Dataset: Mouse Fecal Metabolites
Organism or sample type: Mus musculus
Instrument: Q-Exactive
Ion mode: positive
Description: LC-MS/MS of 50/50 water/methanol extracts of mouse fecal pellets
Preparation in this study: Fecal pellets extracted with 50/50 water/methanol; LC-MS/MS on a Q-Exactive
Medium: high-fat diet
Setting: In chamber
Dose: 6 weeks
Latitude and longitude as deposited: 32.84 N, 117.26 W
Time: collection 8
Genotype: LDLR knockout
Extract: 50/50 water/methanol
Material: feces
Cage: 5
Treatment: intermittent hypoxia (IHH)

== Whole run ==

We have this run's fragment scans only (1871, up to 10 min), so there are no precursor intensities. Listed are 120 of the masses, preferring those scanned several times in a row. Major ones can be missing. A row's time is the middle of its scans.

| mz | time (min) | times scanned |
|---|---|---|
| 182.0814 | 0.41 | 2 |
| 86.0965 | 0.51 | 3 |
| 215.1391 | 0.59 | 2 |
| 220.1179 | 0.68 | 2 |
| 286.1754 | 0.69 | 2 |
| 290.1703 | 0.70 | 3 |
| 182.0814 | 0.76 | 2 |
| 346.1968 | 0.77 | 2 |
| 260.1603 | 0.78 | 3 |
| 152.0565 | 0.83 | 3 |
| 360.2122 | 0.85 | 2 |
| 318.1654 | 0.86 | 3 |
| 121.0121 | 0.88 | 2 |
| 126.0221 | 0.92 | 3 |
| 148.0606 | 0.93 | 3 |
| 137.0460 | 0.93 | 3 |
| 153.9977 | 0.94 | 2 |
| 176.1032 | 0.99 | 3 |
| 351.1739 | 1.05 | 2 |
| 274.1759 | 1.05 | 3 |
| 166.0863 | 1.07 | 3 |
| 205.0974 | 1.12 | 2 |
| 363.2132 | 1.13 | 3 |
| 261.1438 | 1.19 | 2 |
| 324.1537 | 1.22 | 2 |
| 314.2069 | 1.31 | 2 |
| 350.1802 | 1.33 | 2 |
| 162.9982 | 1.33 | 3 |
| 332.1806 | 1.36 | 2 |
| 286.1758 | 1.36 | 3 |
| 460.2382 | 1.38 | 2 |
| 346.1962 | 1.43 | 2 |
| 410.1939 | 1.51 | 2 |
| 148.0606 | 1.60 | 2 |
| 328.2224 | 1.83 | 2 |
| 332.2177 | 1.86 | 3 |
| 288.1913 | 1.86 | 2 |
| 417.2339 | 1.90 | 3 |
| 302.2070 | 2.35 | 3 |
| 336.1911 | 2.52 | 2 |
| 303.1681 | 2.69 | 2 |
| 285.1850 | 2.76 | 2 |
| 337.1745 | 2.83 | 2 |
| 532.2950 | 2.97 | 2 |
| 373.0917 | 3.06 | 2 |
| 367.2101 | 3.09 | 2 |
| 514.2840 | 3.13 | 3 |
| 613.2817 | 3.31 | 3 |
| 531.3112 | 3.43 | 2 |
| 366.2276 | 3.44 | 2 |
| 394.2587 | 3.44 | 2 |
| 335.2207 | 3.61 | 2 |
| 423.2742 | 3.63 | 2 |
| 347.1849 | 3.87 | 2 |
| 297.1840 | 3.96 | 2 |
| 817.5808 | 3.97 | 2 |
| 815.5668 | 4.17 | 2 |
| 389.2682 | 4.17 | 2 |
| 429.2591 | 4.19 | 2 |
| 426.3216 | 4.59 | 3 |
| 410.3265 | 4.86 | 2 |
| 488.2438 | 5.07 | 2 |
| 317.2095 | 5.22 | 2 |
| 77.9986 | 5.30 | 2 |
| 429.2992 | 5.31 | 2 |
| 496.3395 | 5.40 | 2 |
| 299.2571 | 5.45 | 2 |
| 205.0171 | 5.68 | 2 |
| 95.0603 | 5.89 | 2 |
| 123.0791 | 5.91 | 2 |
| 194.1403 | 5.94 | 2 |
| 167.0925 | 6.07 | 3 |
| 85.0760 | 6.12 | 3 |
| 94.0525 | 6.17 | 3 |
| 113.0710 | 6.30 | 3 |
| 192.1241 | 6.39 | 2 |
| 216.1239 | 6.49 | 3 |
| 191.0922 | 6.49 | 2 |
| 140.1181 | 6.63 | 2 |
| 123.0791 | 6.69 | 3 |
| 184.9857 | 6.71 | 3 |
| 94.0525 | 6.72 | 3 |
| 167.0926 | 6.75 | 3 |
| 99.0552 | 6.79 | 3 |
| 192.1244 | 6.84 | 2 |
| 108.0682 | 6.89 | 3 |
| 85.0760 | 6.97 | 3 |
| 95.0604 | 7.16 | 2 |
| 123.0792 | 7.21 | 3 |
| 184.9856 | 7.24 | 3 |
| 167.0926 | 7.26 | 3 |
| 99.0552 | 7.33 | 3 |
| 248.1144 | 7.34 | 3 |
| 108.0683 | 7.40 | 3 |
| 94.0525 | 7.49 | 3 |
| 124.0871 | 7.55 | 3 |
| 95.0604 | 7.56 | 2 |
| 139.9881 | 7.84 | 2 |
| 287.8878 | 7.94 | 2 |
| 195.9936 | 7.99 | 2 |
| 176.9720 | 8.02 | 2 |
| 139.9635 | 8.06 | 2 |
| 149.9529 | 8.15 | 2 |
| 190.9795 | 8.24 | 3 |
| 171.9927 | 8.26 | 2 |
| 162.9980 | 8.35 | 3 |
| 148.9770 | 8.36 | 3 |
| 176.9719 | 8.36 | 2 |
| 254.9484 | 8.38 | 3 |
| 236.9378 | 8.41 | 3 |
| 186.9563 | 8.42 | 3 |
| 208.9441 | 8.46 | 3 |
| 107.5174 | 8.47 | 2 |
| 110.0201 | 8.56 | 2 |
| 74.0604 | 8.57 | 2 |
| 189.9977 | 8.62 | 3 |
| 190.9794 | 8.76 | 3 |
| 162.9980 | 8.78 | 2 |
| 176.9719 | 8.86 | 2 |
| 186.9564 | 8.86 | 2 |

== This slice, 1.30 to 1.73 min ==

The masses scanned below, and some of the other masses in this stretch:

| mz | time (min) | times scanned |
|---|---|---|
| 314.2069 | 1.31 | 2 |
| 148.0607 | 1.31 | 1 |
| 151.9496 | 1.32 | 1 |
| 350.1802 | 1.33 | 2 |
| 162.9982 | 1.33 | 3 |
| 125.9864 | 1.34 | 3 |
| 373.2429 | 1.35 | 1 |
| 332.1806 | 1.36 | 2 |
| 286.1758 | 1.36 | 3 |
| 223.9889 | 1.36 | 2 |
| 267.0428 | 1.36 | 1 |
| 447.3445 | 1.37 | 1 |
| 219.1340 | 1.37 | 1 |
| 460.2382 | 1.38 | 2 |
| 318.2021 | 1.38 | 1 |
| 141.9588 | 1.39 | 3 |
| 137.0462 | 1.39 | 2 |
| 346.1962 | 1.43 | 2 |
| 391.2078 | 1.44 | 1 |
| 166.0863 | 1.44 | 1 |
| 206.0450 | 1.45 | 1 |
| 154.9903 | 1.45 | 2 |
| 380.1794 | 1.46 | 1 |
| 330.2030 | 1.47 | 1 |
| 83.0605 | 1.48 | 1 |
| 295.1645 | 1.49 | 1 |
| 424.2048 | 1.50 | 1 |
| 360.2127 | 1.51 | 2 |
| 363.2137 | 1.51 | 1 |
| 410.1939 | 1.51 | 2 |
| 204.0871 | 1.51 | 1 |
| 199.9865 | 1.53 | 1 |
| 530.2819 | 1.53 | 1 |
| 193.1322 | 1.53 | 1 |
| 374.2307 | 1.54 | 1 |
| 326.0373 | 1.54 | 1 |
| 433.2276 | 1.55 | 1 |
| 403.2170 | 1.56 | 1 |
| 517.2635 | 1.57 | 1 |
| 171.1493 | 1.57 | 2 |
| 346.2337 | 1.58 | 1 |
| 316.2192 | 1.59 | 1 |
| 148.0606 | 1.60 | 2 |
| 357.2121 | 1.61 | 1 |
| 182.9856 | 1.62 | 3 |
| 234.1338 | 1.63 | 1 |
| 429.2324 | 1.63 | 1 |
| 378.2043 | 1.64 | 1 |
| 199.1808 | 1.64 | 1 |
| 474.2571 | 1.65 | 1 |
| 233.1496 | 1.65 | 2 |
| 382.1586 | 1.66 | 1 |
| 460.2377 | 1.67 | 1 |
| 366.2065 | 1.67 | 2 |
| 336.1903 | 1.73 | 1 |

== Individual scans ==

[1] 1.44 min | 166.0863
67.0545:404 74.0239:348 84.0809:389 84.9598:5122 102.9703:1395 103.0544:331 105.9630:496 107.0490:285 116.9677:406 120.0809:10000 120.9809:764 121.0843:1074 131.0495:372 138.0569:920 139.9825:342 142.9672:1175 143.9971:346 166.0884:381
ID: [M+H]+ of C9H11NO2, probably Phenylalanine, NC(Cc1ccccc1)C(=O)O. Estimated probability 0.81.
Ranked candidates for C9H11NO2 [M+H]+:
Phenylalanine, NC(Cc1ccccc1)C(=O)O: 81%
something else: 19%
Peak formulas, by exact mass:
m/z 120.0809 C8H10N+ phenylalanine immonium
m/z 67.0545 C5H7+ (C4H5NO2 lost)

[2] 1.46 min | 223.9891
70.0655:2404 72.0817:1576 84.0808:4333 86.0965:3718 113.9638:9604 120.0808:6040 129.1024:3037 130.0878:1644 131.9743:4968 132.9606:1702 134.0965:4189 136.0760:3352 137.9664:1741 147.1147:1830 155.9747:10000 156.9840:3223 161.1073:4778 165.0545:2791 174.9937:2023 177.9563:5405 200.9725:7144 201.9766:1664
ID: Likely inorganic or metal-containing ion. Estimated probability 0.80.

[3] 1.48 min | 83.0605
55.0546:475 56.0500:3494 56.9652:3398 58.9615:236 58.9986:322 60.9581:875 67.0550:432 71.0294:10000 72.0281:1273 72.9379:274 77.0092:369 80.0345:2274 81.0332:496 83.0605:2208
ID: Tentative composition C4H7N2+. This spectrum alone may not be enough to confirm it. Much of the strong signal is not assigned to this ion.

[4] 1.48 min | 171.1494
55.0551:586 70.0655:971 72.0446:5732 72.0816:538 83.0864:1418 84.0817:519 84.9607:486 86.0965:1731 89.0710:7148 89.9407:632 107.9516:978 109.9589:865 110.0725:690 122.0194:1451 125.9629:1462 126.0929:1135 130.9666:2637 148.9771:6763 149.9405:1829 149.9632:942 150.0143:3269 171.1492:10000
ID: [M+H]+ of C9H18N2O; a weak lead is 3-Cyclohexyl-1,1-dimethylurea, CN(C)C(=O)NC1CCCCC1 or something close to it.

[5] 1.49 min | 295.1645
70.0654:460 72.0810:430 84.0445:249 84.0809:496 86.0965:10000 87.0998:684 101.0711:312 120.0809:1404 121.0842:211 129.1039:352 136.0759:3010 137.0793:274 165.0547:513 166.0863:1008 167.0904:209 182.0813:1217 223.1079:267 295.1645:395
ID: C15H23N2O4+; most likely C15H22N2O4 as [M+H]+. No structure assigned. Estimated probability 0.97. Class: Carboxylic acids and derivatives.
Ranked candidates for C15H22N2O4 [M+H]+:
Ile-Tyr, CCC(C)C(N)C(=O)NC(Cc1ccc(O)cc1)C(=O)O: 27%
H-Leu-Tyr-OH, CC(C)CC(N)C(=O)NC(Cc1ccc(O)cc1)C(=O)O: 11%
something else: 62%
Peak formulas, by exact mass:
m/z 295.1645 precursor
m/z 182.0813 C9H12NO3+ (C6H11NO lost)
m/z 166.0863 C9H12NO2+ (C6H11NO2 lost)
m/z 165.0547 C9H9O3+ (C6H14N2O lost)
m/z 136.0759 C8H10NO+ (C7H13NO3 lost)
m/z 120.0809 C8H10N+ (C7H13NO4 lost)
m/z 86.0965 C5H12N+
m/z 84.0809 C5H10N+
m/z 72.0810 C4H10N+
m/z 70.0654 C4H8N+

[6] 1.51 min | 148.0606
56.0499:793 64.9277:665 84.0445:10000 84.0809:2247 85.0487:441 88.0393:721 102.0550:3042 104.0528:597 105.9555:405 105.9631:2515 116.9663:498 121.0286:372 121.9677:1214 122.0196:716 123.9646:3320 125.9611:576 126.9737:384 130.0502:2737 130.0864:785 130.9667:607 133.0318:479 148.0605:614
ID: [M+H]+ of C5H9NO4, probably glutamic acid, NC(CCC(=O)O)C(=O)O. Estimated probability 0.83. Class: Carboxylic acids and derivatives.
Ranked candidates for C5H9NO4 [M+H]+:
glutamic acid, NC(CCC(=O)O)C(=O)O: 83%
something else: 17%
Peak formulas, by exact mass:
m/z 148.0605 precursor
m/z 130.0502 C5H8NO3+ (H2O lost)
m/z 102.0550 C4H8NO2+ (CH2O2 lost)
m/z 88.0393 C3H6NO2+ (C2H4O2 lost)
m/z 84.0445 C4H6NO+ (CH2O2 + H2O lost)
m/z 56.0499 C3H6N+ (C2H4O4 lost)

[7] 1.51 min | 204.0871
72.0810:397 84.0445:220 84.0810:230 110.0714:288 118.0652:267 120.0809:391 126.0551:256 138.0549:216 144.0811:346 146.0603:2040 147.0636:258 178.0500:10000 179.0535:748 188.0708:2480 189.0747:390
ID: Tentative composition C8H14NO5+. This scan alone may not settle the call. Much of the strong signal is not assigned to this ion.

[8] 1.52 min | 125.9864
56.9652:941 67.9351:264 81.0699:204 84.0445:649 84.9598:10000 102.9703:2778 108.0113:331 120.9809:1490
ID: Likely calcium adduct ion: CaC3H4NO2+. Estimated probability 0.65.

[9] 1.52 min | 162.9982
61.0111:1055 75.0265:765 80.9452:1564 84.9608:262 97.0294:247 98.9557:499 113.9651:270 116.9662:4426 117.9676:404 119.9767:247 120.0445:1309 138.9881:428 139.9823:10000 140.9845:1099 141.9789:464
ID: Likely inorganic or metal-containing ion. Estimated probability 0.80.

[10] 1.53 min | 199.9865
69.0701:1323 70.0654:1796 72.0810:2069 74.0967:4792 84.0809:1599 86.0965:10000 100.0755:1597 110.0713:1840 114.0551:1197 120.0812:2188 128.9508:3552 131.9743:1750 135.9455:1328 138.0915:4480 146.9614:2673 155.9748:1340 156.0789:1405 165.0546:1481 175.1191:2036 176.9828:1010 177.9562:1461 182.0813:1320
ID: Likely iron adduct ion: FeC5H8N2O3+. This scan alone may not settle the call. Estimated probability 0.90.

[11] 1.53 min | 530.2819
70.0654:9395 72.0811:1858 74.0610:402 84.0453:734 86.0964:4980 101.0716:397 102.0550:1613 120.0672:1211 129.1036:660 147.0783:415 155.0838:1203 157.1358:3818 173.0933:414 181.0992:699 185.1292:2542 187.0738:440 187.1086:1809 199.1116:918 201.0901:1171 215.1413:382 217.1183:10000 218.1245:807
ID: Tentative composition C23H40N5O9+. Estimated probability 0.90.
Peak formulas, by exact mass:
m/z 217.1183 C9H17N2O4+
m/z 201.0901 C13H13O2+
m/z 199.1116 C14H15O+
m/z 187.1086 C8H15N2O3+
m/z 185.1292 C9H17N2O2+
m/z 173.0933 C7H13N2O3+
m/z 120.0672 C7H8N2+•
m/z 102.0550 C4H8NO2+
m/z 86.0964 C5H12N+
m/z 84.0453 C4H6NO+
m/z 74.0610 C3H8NO+
m/z 72.0811 C4H10N+
m/z 70.0654 C4H8N+

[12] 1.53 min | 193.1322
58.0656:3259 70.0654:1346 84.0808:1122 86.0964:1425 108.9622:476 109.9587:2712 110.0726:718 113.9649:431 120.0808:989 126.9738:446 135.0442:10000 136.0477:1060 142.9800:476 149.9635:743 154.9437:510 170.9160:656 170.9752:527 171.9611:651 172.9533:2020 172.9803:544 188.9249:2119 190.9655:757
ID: Tentative composition C9H18N2NaO+. Another ion of the same compound would help confirm this. Much of the strong signal is not assigned to this ion.

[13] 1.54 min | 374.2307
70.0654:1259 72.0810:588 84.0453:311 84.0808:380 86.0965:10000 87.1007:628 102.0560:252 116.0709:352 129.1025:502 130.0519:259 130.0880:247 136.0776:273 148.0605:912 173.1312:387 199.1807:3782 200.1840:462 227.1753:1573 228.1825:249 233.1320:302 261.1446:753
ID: [M+H]+ of C17H31N3O6; a weak lead is Ile-Ile-Glu, CCC(C)C(N)C(=O)NC(C(=O)NC(CCC(=O)O)C(=O)O)C(C)CC or something close to it. Estimated probability 0.51.
Ranked candidates for C17H31N3O6 [M+H]+:
Ile-Ile-Glu, CCC(C)C(N)C(=O)NC(C(=O)NC(CCC(=O)O)C(=O)O)C(C)CC: 16%
Leu-Leu-Glu, CC(C)CC(N)C(=O)NC(CC(C)C)C(=O)NC(CCC(=O)O)C(=O)O: 10%
Ile-Leu-Glu, CCC(C)C(N)C(=O)NC(CC(C)C)C(=O)NC(CCC(=O)O)C(=O)O: 7%
Leu-Ile-Glu, CCC(C)C(NC(=O)C(N)CC(C)C)C(=O)NC(CCC(=O)O)C(=O)O: 5%
something else: 62%
Peak formulas, by exact mass:
m/z 261.1446 C11H21N2O5+ (C6H11NO lost)
m/z 227.1753 C12H23N2O2+ (C5H9NO4 lost)
m/z 199.1807 C11H23N2O+ (C6H9NO5 lost)
m/z 148.0605 C5H10NO4+
m/z 129.1025 C6H13N2O+
m/z 86.0965 C5H12N+
m/z 72.0810 C4H10N+
m/z 70.0654 C4H8N+

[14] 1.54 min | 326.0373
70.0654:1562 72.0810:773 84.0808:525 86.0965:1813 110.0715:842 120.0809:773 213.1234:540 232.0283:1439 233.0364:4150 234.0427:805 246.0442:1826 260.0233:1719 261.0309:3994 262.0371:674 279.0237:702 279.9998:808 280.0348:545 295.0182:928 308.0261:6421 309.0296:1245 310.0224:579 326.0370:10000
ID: [M+H]+ of C11H11N5O3S2, probably Urothion, CSc1c(C(O)CO)sc2nc3nc(N)[nH]c(=O)c3nc12. Estimated probability 0.77. Class: Pteridines and derivatives.
Ranked candidates for C11H11N5O3S2 [M+H]+:
Urothion, CSc1c(C(O)CO)sc2nc3nc(N)[nH]c(=O)c3nc12: 77%
something else: 23%
Peak formulas, by exact mass:
m/z 326.0370 precursor
m/z 308.0261 C11H10N5O2S2+ (H2O lost)
m/z 295.0182 C10H9N5O2S2+•
m/z 279.0237 C10H9N5OS2+•
m/z 261.0309 C10H7N5O2S+•
m/z 260.0233 C10H6N5O2S+
m/z 246.0442 C10H8N5OS+ (CH4O2S lost)
m/z 232.0283 C9H6N5OS+ (C2H6O2S lost)
m/z 120.0809 C8H10N+
m/z 110.0715 C5H8N3+
m/z 70.0654 C4H8N+

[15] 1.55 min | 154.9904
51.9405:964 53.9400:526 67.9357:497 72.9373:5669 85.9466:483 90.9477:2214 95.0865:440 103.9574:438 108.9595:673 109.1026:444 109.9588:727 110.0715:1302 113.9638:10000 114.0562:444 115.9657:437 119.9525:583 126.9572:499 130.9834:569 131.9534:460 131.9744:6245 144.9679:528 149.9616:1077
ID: Likely inorganic or metal-containing ion. Estimated probability 0.80.

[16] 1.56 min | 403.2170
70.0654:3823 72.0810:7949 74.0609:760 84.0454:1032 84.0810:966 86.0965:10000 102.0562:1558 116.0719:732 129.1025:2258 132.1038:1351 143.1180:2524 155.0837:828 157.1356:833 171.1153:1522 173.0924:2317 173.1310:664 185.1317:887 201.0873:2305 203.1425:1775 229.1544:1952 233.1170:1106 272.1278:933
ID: Tentative composition C17H31N4O7+. Estimated probability 0.53.
Peak formulas, by exact mass:
m/z 272.1278 C16H18NO3+
m/z 233.1170 C14H17O3+
m/z 229.1544 C11H21N2O3+ (C6H10N2O4 lost)
m/z 203.1425 C14H19O+
m/z 201.0873 C8H13N2O4+
m/z 185.1317 C14H17+
m/z 173.0924 C7H13N2O3+
m/z 143.1180 C7H15N2O+
m/z 129.1025 C6H13N2O+
m/z 102.0562 C4H8NO2+
m/z 86.0965 C5H12N+
m/z 84.0810 C5H10N+
m/z 84.0454 C4H6NO+
m/z 74.0609 C3H8NO+
m/z 72.0810 C4H10N+
m/z 70.0654 C4H8N+

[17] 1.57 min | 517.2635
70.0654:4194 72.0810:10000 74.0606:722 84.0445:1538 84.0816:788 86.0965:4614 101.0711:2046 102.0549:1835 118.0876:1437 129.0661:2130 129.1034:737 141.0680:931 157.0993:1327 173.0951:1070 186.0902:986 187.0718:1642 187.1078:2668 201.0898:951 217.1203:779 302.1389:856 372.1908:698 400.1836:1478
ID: Small ions: 129.1034 C6H13N2O+, 102.0549 C4H8NO2+, 101.0711 C4H9N2O+, 86.0965 C5H12N+, 84.0816 C5H10N+, 84.0445 C4H6NO+, 74.0606 C3H8NO+, 72.0810 C4H10N+, 70.0654 C4H8N+. Commonly read as 86.0965 (leucine or isoleucine immonium), 84.0445 (glutamate or glutamine fragment), 70.0654 (proline immonium), though other structures fit. No confident formula. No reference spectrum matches.

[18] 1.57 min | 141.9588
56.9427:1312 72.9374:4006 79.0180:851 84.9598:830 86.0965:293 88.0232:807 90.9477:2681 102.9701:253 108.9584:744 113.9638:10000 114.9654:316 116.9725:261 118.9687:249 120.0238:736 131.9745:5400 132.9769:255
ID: Likely inorganic or metal-containing ion. Estimated probability 0.80.

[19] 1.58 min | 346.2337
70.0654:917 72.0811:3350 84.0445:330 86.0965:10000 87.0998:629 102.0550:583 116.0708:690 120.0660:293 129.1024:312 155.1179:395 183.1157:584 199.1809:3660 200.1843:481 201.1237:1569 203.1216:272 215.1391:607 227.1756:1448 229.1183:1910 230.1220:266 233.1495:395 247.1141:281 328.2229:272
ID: [M+H]+ of C16H31N3O5; a weak lead is Leu-Thr-Ile, CCC(C)C(NC(=O)C(NC(=O)C(N)CC(C)C)C(C)O)C(=O)O or something close to it. Estimated probability 0.51. Class: Polypeptides.
Peak formulas, by exact mass:
m/z 229.1183 C10H17N2O4+ (C6H15NO lost)
m/z 227.1756 C12H23N2O2+ (C4H9NO3 lost)
m/z 215.1391 C10H19N2O3+ (C6H13NO2 lost)
m/z 201.1237 C9H17N2O3+ (C7H15NO2 lost)
m/z 199.1809 C11H23N2O+ (C5H9NO4 lost)
m/z 183.1157 C14H15+
m/z 116.0708 C5H10NO2+
m/z 102.0550 C4H8NO2+
m/z 86.0965 C5H12N+
m/z 72.0811 C4H10N+
m/z 70.0654 C4H8N+

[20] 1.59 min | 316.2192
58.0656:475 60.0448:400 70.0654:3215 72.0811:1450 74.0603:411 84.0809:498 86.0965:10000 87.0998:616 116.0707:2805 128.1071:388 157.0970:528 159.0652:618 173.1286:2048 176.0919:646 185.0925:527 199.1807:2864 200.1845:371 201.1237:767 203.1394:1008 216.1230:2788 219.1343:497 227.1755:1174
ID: Small ions: 116.0707 C5H10NO2+, 86.0965 C5H12N+, 72.0811 C4H10N+, 70.0654 C4H8N+. Commonly read as 86.0965 (leucine or isoleucine immonium), 70.0654 (proline immonium), though other structures fit. No confident formula. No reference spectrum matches.

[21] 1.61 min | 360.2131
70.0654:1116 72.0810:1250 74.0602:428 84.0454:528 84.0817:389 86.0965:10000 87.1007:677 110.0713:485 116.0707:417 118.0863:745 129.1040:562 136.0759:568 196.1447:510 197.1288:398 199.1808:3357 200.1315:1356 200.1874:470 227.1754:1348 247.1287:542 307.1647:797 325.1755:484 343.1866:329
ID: [M+H]+ of C16H29N3O6; a weak lead is Leu-Leu-Asp, CC(C)CC(N)C(=O)NC(CC(C)C)C(=O)NC(CC(=O)O)C(=O)O or something close to it. Estimated probability 0.51.
Ranked candidates for C16H29N3O6 [M+H]+:
Leu-Leu-Asp, CC(C)CC(N)C(=O)NC(CC(C)C)C(=O)NC(CC(=O)O)C(=O)O: 30%
Leu-Ile-Asp, CCC(C)C(NC(=O)C(N)CC(C)C)C(=O)NC(CC(=O)O)C(=O)O: 7%
Ile-Leu-Asp, CCC(C)C(N)C(=O)NC(CC(C)C)C(=O)NC(CC(=O)O)C(=O)O: 5%
Ile-Ile-Asp, CCC(C)C(N)C(=O)NC(C(=O)NC(CC(=O)O)C(=O)O)C(C)CC: 5%
something else: 53%
Peak formulas, by exact mass:
m/z 325.1755 C16H25N2O5+ (H2O + NH3 lost)
m/z 307.1647 C16H23N2O4+ (2 H2O + NH3 lost)
m/z 247.1287 C10H19N2O5+ (C6H11NO lost)
m/z 227.1754 C12H23N2O2+ (C4H7NO4 lost)
m/z 200.1315 C13H16N2+•
m/z 199.1808 C11H23N2O+ (C5H7NO5 lost)
m/z 196.1447 C10H18N3O+ (C6H12O5 lost)
m/z 136.0759 C8H10NO+
m/z 118.0863 C5H12NO2+
m/z 116.0707 C5H10NO2+
m/z 110.0713 C5H8N3+
m/z 86.0965 C5H12N+
m/z 84.0454 C4H6NO+
m/z 74.0602 C3H8NO+
m/z 72.0810 C4H10N+
m/z 70.0654 C4H8N+

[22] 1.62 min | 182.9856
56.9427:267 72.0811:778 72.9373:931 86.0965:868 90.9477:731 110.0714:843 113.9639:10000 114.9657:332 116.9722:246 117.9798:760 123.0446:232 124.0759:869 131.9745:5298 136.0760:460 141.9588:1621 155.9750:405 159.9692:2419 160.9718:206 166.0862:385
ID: Likely inorganic or metal-containing ion. Estimated probability 0.80.

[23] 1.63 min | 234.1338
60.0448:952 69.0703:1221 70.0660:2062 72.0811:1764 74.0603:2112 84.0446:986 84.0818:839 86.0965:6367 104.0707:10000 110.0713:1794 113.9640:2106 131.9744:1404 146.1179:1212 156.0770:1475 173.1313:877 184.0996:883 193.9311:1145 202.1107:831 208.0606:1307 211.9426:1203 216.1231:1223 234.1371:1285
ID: Tentatively Methyl pantothenate, COC(=O)CCNC(=O)C(O)C(C)(C)CO (C10H19NO5, [M+H]+). Estimated probability 0.53. Class: Carboxylic acids and derivatives.
Ranked candidates for C10H19NO5 [M+H]+:
Methyl pantothenate, COC(=O)CCNC(=O)C(O)C(C)(C)CO: 53%
CC(CC(=O)O)NC(=O)C(O)C(C)(C)CO: 3%
something else: 44%
Peak formulas, by exact mass:
m/z 216.1231 C10H18NO4+ (H2O lost)
m/z 146.1179 C7H16NO2+ (C3H4O3 lost)
m/z 104.0707 C4H10NO2+ (C6H10O3 lost)
m/z 86.0965 C5H12N+ (C5H8O5 lost)
m/z 84.0818 C5H10N+ (C5H10O5 lost)
m/z 84.0446 C4H6NO+ (C6H14O4 lost)
m/z 74.0603 C3H8NO+ (C7H12O4 lost)
m/z 72.0811 C4H10N+ (C6H10O5 lost)
m/z 70.0660 C4H8N+ (C6H12O5 lost)
m/z 69.0703 C5H9+ (C5H11NO5 lost)
m/z 60.0448 C2H6NO+ (C8H14O4 lost)

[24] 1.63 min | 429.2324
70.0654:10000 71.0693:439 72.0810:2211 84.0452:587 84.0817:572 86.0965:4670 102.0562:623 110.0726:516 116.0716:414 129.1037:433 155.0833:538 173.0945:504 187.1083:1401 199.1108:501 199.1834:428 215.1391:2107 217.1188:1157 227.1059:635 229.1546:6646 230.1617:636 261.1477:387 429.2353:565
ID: Tentative composition C19H33N4O7+. This scan alone may not settle the call. Estimated probability 0.63.
Peak formulas, by exact mass:
m/z 429.2353 precursor
m/z 229.1546 C11H21N2O3+
m/z 227.1059 C15H15O2+
m/z 217.1188 C9H17N2O4+
m/z 215.1391 C10H19N2O3+
m/z 199.1108 C14H15O+
m/z 187.1083 C8H15N2O3+
m/z 116.0716 C5H10NO2+
m/z 86.0965 C5H12N+
m/z 84.0817 C5H10N+
m/z 84.0452 C4H6NO+
m/z 72.0810 C4H10N+
m/z 70.0654 C4H8N+

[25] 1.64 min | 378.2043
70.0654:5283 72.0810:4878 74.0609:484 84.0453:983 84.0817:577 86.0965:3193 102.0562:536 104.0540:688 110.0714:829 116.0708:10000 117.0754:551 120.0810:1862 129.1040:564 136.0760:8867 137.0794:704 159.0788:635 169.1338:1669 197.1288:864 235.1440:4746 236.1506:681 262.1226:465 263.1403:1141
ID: [M+H]+ of C19H27N3O5; a weak lead is Val-Tyr-Pro, CC(C)C(N)C(=O)NC(Cc1ccc(O)cc1)C(=O)N1CCCC1C(=O)O or something close to it. Estimated probability 0.52. Class: Carboxylic acids and derivatives.
Ranked candidates for C19H27N3O5 [M+H]+:
Val-Tyr-Pro, CC(C)C(N)C(=O)NC(Cc1ccc(O)cc1)C(=O)N1CCCC1C(=O)O: 25%
Tyr-Val-Pro, CC(C)C(NC(=O)C(N)Cc1ccc(O)cc1)C(=O)N1CCCC1C(=O)O: 21%
something else: 54%
Peak formulas, by exact mass:
m/z 263.1403 C14H19N2O3+ (C5H9NO2 lost)
m/z 262.1226 C18H16NO+
m/z 236.1506 C10H22NO5+ (C9H6N2 lost)
m/z 235.1440 C13H19N2O2+ (C6H9NO3 lost)
m/z 197.1288 C10H17N2O2+ (C9H11NO3 lost)
m/z 169.1338 C9H17N2O+
m/z 136.0760 C8H10NO+
m/z 120.0810 C8H10N+
m/z 116.0708 C5H10NO2+
m/z 110.0714 C5H8N3+
m/z 102.0562 C4H8NO2+
m/z 86.0965 C5H12N+
m/z 84.0817 C5H10N+
m/z 84.0453 C4H6NO+
m/z 74.0609 C3H8NO+
m/z 72.0810 C4H10N+
m/z 70.0654 C4H8N+

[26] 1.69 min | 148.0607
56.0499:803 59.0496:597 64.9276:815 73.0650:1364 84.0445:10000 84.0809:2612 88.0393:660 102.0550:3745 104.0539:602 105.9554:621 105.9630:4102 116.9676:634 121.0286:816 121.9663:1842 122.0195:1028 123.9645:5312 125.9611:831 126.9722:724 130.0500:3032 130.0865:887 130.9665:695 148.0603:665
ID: [M+H]+ of C5H9NO4, probably glutamic acid, NC(CCC(=O)O)C(=O)O. Estimated probability 0.83. Class: Carboxylic acids and derivatives.
Ranked candidates for C5H9NO4 [M+H]+:
glutamic acid, NC(CCC(=O)O)C(=O)O: 83%
something else: 17%
Peak formulas, by exact mass:
m/z 148.0603 precursor
m/z 130.0500 C5H8NO3+ (H2O lost)
m/z 102.0550 C4H8NO2+ (CH2O2 lost)
m/z 88.0393 C3H6NO2+ (C2H4O2 lost)
m/z 84.0445 C4H6NO+ (CH2O2 + H2O lost)
m/z 73.0650 C4H9O+ (CHNO3 lost)
m/z 59.0496 C3H7O+ (C2H3NO3 lost)
m/z 56.0499 C3H6N+ (C2H4O4 lost)

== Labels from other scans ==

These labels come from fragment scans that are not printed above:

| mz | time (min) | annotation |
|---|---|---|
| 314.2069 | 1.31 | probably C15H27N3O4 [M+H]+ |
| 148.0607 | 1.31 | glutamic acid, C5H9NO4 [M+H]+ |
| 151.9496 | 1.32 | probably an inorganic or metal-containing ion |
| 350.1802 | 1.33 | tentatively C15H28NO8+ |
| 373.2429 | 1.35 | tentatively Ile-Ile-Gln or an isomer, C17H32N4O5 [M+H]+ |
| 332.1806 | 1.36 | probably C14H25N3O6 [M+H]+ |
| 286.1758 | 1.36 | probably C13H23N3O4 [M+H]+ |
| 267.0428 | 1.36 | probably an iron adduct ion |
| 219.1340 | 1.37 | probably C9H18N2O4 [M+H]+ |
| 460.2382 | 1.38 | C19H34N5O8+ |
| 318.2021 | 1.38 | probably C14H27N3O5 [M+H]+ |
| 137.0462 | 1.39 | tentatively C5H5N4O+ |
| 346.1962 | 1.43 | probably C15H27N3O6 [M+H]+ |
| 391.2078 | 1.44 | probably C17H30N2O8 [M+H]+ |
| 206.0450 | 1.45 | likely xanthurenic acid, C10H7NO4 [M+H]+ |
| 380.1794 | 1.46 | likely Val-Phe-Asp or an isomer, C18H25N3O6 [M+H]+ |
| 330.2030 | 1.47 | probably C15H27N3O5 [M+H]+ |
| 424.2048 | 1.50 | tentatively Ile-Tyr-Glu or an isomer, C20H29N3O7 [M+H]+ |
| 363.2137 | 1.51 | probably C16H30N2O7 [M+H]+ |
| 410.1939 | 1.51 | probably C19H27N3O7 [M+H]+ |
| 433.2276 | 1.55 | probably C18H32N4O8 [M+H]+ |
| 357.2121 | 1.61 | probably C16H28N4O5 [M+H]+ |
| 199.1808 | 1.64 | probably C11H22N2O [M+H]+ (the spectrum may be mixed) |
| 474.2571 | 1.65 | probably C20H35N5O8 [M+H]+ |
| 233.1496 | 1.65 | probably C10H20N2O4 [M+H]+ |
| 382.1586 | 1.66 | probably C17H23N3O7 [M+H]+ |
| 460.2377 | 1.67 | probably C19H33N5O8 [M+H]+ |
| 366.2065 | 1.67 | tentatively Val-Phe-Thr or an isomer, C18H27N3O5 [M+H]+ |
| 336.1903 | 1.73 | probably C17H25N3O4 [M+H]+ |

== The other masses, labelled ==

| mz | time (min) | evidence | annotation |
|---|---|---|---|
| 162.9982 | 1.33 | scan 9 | probably an inorganic or metal-containing ion |
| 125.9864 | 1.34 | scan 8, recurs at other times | probably a calcium adduct ion (perhaps background, or a peak's tail) |
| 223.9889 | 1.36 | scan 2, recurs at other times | probably an inorganic or metal-containing ion (perhaps background, or a peak's tail) |
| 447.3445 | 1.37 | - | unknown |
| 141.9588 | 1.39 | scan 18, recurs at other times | probably an inorganic or metal-containing ion (perhaps background, or a peak's tail) |
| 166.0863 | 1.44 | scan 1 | likely Phenylalanine, C9H11NO2 [M+H]+ |
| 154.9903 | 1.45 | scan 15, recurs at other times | probably an inorganic or metal-containing ion (perhaps background, or a peak's tail) |
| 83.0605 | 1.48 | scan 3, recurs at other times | tentatively C4H7N2+ (the spectrum may be mixed) (perhaps background, or a peak's tail) |
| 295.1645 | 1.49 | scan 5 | probably C15H22N2O4 [M+H]+ |
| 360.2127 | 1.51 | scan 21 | tentatively Leu-Leu-Asp or an isomer, C16H29N3O6 [M+H]+ |
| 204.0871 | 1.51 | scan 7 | tentatively C8H14NO5+ (the spectrum may be mixed) |
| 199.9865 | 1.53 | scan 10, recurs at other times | probably an iron adduct ion (perhaps background, or a peak's tail) |
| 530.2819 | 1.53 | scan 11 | tentatively C23H40N5O9+ |
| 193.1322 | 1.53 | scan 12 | tentatively C9H18N2NaO+ (the spectrum may be mixed) |
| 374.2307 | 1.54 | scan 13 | tentatively Ile-Ile-Glu or an isomer, C17H31N3O6 [M+H]+ |
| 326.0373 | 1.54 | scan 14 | likely Urothion, C11H11N5O3S2 [M+H]+ |
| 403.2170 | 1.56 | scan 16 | tentatively C17H31N4O7+ |
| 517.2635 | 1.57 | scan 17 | unknown |
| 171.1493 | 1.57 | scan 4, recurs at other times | tentatively 3-Cyclohexyl-1,1-dimethylurea or an isomer, C9H18N2O [M+H]+ (perhaps background, or a peak's tail) |
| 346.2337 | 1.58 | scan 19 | tentatively Leu-Thr-Ile or an isomer, C16H31N3O5 [M+H]+ |
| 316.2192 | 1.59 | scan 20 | unknown |
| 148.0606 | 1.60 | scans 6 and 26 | likely glutamic acid, C5H9NO4 [M+H]+ |
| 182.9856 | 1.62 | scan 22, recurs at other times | probably an inorganic or metal-containing ion (perhaps background, or a peak's tail) |
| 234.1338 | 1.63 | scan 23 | tentatively Methyl pantothenate, C10H19NO5 [M+H]+ |
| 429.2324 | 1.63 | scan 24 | tentatively C19H33N4O7+ |
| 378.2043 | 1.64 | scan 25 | tentatively Val-Tyr-Pro or an isomer, C19H27N3O5 [M+H]+ |